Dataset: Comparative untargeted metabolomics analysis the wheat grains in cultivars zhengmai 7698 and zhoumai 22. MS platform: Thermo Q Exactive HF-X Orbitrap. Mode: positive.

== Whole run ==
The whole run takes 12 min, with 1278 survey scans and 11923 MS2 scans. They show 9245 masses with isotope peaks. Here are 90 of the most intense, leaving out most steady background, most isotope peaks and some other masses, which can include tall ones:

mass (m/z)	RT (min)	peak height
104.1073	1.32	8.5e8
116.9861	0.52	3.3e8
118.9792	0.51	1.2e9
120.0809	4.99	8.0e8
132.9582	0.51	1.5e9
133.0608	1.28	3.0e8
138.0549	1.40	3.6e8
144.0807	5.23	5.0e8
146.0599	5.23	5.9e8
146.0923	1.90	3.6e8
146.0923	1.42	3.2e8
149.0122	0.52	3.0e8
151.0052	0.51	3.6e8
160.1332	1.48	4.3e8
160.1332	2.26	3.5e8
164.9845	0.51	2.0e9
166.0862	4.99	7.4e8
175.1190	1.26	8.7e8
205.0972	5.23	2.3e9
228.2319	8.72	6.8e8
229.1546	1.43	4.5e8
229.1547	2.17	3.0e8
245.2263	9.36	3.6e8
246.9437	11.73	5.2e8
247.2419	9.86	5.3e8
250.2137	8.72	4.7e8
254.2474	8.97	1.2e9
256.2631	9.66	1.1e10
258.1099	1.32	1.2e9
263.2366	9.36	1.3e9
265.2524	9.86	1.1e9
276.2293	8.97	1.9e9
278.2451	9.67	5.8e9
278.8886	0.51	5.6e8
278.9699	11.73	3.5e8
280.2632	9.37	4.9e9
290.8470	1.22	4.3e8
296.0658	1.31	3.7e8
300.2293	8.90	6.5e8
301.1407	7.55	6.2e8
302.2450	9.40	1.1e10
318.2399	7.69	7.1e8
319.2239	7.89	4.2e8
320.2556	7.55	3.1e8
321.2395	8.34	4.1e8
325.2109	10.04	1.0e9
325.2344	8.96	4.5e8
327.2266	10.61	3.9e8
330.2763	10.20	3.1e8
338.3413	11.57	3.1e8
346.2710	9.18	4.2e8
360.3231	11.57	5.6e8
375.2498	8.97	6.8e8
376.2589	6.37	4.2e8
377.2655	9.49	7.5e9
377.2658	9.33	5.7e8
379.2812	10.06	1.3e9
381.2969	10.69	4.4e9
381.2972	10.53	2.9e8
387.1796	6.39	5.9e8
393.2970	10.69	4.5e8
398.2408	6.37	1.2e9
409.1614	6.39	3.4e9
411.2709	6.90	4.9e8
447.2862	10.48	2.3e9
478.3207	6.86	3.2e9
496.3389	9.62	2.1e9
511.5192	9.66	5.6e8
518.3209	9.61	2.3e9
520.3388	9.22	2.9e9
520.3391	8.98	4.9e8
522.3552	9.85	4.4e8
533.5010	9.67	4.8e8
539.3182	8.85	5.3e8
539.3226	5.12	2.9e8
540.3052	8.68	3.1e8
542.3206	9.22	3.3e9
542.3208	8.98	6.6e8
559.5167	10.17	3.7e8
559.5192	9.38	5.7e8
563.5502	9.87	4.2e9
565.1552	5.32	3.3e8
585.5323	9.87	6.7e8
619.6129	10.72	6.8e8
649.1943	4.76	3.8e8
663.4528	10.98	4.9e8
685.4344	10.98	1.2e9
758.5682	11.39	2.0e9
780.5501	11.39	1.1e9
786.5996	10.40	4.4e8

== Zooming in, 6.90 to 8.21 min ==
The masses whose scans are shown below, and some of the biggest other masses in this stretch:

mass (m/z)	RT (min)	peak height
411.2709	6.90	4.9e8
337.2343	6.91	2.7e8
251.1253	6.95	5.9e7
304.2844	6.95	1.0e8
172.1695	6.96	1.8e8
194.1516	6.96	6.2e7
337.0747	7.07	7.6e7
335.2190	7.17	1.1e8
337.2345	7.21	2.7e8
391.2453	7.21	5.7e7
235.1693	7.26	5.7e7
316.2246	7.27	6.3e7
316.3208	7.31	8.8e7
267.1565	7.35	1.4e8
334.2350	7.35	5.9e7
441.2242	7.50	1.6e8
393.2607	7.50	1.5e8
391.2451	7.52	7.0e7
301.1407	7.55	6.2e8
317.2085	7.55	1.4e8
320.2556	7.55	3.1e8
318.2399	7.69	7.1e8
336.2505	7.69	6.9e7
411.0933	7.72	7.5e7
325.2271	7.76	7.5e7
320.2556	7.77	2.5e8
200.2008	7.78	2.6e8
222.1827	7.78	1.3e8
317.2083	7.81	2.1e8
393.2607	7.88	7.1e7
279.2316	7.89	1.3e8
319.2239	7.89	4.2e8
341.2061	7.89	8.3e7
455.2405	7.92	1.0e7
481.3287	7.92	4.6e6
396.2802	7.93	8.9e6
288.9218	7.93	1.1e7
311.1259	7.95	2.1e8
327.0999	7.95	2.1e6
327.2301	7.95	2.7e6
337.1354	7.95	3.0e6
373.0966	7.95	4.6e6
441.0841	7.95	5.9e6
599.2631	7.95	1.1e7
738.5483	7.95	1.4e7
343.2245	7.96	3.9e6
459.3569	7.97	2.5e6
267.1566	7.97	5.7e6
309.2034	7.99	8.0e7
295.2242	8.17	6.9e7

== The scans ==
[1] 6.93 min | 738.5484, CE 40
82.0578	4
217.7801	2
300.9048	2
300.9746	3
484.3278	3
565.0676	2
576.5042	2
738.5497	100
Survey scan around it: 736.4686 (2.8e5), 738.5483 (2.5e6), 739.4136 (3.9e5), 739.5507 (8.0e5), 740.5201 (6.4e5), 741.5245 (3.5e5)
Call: Tentative composition C40H77NNaO9+. A better scan would help confirm this.

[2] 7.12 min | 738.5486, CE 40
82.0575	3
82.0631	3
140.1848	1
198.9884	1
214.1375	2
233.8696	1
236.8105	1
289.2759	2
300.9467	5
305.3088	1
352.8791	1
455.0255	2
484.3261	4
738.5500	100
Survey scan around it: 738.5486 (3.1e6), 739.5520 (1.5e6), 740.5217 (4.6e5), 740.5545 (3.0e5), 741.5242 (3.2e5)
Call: Tentative composition C40H77NNaO9+. A better scan would help confirm this.

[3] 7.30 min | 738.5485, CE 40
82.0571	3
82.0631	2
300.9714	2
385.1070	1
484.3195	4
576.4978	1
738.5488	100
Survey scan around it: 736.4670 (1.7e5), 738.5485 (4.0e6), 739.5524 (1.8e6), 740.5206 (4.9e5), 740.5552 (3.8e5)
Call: Tentative composition C40H77NNaO9+.

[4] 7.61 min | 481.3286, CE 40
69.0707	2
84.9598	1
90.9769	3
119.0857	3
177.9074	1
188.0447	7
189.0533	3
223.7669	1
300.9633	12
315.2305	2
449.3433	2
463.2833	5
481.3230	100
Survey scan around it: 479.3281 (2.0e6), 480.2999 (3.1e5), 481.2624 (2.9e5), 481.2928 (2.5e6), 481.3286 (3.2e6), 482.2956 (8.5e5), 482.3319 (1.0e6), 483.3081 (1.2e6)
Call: Low-mass fragments fit 119.0857 C9H11+, 69.0707 C5H9+. No confident formula. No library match.

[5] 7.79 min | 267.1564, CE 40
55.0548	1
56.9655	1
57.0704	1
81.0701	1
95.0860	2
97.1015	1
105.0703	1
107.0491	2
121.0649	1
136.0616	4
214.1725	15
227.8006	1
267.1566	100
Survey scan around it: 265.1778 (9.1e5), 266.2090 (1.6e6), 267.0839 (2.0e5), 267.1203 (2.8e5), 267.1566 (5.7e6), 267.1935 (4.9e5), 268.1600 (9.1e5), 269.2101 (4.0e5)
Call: Low-mass fragments fit 97.1015 C7H13+, 95.0860 C7H11+, 81.0701 C6H9+, 57.0704 C4H9+, 55.0548 C4H7+. No confident formula. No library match.

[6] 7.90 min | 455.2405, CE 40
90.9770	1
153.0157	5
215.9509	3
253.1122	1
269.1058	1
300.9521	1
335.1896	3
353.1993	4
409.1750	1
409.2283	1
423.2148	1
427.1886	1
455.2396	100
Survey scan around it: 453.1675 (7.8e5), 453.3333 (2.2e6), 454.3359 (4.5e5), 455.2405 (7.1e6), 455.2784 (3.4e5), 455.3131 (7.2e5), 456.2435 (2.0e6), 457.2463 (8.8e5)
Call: Tentative composition C25H36NaO6+.

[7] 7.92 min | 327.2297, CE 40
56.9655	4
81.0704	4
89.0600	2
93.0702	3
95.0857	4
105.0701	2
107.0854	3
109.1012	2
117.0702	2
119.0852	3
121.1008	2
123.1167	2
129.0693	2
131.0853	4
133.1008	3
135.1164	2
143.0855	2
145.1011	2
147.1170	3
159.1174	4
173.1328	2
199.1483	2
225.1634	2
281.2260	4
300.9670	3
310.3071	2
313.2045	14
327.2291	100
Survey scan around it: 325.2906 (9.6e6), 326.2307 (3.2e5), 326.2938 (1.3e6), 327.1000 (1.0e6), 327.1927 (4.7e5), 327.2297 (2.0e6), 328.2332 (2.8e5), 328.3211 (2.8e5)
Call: Ion C20H32NaO2+, likely [M+Na]+ of C20H32O2; structure open. Confidence 1.00.
Fragment ions: 81.0704: C6H9+; 93.0702: C7H9+; 95.0857: C7H11+; 105.0701: C8H9+; 107.0854: C8H11+; 109.1012: C8H13+; 117.0702: C9H9+; 119.0852: C9H11+; 121.1008: C9H13+; 123.1167: C9H15+; 129.0693: C10H9+; 131.0853: C10H11+; 133.1008: C10H13+; 135.1164: C10H15+; 143.0855: C11H11+; 145.1011: C11H13+; 147.1170: C11H15+; 159.1174: C12H15+; 173.1328: C13H17+; 199.1483: C15H19+; 225.1634: C17H21+; 327.2291: C20H32NaO2+ precursor
Possible structures for C20H32O2 [M+Na]+ (probability): mestanolone, CC12CCC(=O)CC1CCC1C2CCC2(C)C1CCC2(C)O: 0.46; CC1(O)CCC2C3CCC4CCCCC4(C=O)C3CCC21C: 0.05; CC1(C=O)CCCC2(C)C1CCC13CC(CO)C(CCC12)C3: 0.04; other: 0.45

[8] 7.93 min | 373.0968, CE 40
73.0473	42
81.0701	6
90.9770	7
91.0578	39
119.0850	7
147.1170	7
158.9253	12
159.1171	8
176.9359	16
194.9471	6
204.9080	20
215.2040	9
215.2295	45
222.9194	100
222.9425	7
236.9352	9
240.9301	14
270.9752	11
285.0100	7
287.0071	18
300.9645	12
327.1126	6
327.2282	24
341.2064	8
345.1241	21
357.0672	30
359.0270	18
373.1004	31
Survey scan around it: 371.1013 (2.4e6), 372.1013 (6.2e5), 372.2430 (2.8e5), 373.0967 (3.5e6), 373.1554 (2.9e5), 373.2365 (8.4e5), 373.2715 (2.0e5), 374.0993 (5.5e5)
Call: Low-mass fragments fit 159.1171 C12H15+, 147.1170 C11H15+, 81.0701 C6H9+. No confident formula. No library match.

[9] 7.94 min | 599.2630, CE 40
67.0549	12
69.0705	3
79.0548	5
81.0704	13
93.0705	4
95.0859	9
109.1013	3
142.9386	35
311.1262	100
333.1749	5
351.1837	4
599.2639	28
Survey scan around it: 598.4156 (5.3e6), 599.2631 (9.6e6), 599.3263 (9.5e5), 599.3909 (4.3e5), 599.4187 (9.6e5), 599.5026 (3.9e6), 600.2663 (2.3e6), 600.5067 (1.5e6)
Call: Tentative composition C34H40NaO8+. Confidence 0.59.
Fragment ions: 67.0549: C5H7+; 79.0548: C6H7+; 81.0704: C6H9+; 93.0705: C7H9+; 95.0859: C7H11+; 311.1262: C17H20NaO4+; 599.2639: C34H40NaO8+ precursor

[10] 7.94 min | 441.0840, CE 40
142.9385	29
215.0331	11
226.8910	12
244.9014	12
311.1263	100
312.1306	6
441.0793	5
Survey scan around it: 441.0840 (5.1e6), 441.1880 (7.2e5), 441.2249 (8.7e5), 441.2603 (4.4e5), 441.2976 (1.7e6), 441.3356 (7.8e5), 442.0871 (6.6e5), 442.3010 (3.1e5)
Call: Formula candidates: C14H28KO9P2+ 0.18. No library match.

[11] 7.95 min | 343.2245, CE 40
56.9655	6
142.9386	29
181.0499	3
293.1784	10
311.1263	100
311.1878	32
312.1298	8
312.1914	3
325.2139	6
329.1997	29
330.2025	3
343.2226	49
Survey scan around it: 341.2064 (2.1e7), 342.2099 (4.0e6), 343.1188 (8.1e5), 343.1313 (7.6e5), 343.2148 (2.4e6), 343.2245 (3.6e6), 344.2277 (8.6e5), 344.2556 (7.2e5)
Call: Tentative composition C20H32NaO3+. This ion alone may not settle the call. Some main peaks are unassigned, so the spectrum may be mixed. The spectrum may be mixed.

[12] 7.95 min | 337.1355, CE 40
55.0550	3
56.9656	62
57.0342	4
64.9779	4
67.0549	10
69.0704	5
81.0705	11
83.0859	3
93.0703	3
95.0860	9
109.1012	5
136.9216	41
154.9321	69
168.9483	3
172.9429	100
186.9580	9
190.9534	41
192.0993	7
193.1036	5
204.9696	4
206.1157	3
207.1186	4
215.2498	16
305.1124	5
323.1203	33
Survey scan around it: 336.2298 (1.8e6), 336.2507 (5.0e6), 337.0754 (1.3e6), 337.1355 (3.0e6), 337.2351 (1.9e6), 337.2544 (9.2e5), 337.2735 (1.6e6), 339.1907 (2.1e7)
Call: Low-mass fragments fit 95.0860 C7H11+, 81.0705 C6H9+, 67.0549 C5H7+. No confident formula. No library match. The spectrum may be mixed.

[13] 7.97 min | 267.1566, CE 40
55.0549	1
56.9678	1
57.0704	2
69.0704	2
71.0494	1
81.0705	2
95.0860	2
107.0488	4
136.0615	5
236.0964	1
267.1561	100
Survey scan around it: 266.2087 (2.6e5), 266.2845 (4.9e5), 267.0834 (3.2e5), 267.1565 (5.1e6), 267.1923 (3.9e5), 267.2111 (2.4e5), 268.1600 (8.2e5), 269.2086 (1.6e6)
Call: Low-mass fragments fit 95.0860 C7H11+, 81.0705 C6H9+, 71.0494 C4H7O+, 69.0704 C5H9+, 57.0704 C4H9+, 55.0549 C4H7+. No confident formula. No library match.

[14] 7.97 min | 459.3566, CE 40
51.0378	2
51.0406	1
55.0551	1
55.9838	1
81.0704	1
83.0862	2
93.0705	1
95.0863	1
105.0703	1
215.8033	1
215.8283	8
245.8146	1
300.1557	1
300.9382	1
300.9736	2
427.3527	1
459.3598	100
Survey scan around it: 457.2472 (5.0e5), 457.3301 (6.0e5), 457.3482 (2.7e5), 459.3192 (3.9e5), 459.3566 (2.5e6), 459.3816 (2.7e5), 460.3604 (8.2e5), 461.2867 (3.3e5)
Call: Low-mass fragments fit 105.0703 C8H9+, 95.0863 C7H11+, 93.0705 C7H9+, 83.0862 C6H11+, 81.0704 C6H9+, 55.0551 C4H7+. No confident formula. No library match.

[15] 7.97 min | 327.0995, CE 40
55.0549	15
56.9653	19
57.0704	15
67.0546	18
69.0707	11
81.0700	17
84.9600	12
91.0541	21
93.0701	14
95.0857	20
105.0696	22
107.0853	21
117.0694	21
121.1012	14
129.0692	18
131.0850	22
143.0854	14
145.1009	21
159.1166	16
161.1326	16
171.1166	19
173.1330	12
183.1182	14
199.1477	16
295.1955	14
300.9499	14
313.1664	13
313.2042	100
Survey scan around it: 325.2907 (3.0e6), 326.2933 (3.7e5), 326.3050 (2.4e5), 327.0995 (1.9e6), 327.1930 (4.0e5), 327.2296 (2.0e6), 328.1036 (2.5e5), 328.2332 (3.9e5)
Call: Low-mass fragments fit 173.1330 C13H17+, 171.1166 C13H15+, 161.1326 C12H17+, 159.1166 C12H15+, 145.1009 C11H13+, 143.0854 C11H11+, 121.1012 C9H13+, 107.0853 C8H11+, 105.0696 C8H9+, 95.0857 C7H11+, 93.0701 C7H9+, 91.0541 C7H7+, 81.0700 C6H9+, 69.0707 C5H9+, 67.0546 C5H7+, 57.0704 C4H9+, 55.0549 C4H7+. No confident formula. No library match. The spectrum may be mixed.

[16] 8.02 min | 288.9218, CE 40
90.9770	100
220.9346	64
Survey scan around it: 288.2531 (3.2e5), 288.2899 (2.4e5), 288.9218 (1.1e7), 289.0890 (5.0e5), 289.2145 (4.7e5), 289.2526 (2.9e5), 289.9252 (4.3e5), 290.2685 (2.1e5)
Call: Reads as inorganic or metal-containing ion. Confidence 0.65.

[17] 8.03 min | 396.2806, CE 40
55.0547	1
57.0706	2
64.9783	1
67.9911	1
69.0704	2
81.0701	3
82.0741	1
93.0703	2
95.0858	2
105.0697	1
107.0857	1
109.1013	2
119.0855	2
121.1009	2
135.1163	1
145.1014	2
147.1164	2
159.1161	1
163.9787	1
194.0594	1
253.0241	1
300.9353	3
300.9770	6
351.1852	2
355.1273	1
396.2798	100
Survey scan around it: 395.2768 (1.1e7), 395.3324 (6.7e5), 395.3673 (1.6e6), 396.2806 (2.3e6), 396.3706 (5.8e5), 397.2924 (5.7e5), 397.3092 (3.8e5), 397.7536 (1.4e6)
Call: Low-mass fragments fit 145.1014 C11H13+, 121.1009 C9H13+, 119.0855 C9H11+, 109.1013 C8H13+, 107.0857 C8H11+, 105.0697 C8H9+, 95.0858 C7H11+, 93.0703 C7H9+, 81.0701 C6H9+, 69.0704 C5H9+, 57.0706 C4H9+, 55.0547 C4H7+. No confident formula. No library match.

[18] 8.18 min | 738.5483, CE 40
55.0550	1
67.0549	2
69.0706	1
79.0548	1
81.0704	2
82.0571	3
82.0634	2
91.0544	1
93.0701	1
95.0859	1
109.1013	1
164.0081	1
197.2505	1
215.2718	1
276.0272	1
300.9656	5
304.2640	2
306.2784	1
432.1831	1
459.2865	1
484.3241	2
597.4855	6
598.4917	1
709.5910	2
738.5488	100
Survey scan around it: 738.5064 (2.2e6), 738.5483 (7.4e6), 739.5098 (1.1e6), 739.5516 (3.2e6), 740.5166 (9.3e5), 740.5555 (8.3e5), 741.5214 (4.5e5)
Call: Tentative composition C40H77NNaO9+. This ion alone may not settle the call. Confidence 0.69.
Fragment ions: 55.0550: C4H7+; 67.0549: C5H7+; 69.0706: C5H9+; 79.0548: C6H7+; 81.0704: C6H9+; 82.0634: C3H9NNa+; 91.0544: C7H7+; 93.0701: C7H9+; 95.0859: C7H11+; 109.1013: C8H13+; 304.2640: C20H34NO+; 306.2784: C18H37NNaO+; 484.3241: C24H47NNaO7+; 738.5488: C40H77NNaO9+ precursor

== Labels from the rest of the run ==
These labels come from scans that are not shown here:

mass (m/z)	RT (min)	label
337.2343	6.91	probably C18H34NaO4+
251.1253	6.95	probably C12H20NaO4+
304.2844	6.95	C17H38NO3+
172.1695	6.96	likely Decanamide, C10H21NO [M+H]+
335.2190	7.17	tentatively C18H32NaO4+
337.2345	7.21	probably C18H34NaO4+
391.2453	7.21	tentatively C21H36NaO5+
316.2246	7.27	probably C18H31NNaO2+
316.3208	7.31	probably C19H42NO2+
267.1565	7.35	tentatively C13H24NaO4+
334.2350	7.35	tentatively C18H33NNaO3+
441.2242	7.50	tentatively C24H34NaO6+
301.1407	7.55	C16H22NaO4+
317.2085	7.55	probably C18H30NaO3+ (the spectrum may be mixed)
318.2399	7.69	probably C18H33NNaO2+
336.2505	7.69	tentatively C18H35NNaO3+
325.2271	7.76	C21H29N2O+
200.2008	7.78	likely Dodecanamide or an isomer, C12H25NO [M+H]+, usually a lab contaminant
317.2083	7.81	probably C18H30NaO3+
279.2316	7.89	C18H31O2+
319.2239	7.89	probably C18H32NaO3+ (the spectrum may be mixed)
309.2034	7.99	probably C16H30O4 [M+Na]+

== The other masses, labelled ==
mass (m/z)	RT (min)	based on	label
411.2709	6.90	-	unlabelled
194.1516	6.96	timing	probably [M+Na]+ of the molecule that gives 172.1695 (likely Decanamide)
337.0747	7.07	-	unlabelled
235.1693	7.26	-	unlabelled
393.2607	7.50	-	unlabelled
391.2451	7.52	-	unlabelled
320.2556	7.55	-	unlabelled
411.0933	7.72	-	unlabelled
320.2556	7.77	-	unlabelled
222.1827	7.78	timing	probably [M+Na]+ of the molecule that gives 200.2008 (likely Dodecanamide or an isomer), usually a lab contaminant
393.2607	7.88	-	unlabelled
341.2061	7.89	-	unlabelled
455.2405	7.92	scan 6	tentatively C25H36NaO6+
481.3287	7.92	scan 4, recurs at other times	unlabelled (perhaps background, or a peak's tail)
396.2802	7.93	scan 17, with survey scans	probably an isotope peak of 395.2767
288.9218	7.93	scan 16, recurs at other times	probably an inorganic or metal-containing ion (perhaps background, or a peak's tail)
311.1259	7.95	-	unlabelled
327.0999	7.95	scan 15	unlabelled
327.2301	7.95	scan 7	probably C20H32O2 [M+Na]+
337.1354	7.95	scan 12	unlabelled
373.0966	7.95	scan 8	unlabelled
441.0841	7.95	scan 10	unlabelled
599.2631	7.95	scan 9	tentatively C34H40NaO8+
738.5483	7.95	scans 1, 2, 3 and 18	tentatively C40H77NNaO9+
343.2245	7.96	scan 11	tentatively C20H32NaO3+ (the spectrum may be mixed)
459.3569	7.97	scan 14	unlabelled
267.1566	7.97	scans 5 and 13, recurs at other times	unlabelled (perhaps background, or a peak's tail)
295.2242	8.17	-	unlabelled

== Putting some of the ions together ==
- At 6.96 min, 2 masses probably come from one molecule, likely Decanamide (C10H21NO): 172.1695 [M+H]+ and 194.1516 [M+Na]+.
- At 7.78 min, 2 masses probably come from one molecule, likely Dodecanamide or an isomer (C12H25NO), usually a lab contaminant: 200.2008 [M+H]+ and 222.1827 [M+Na]+.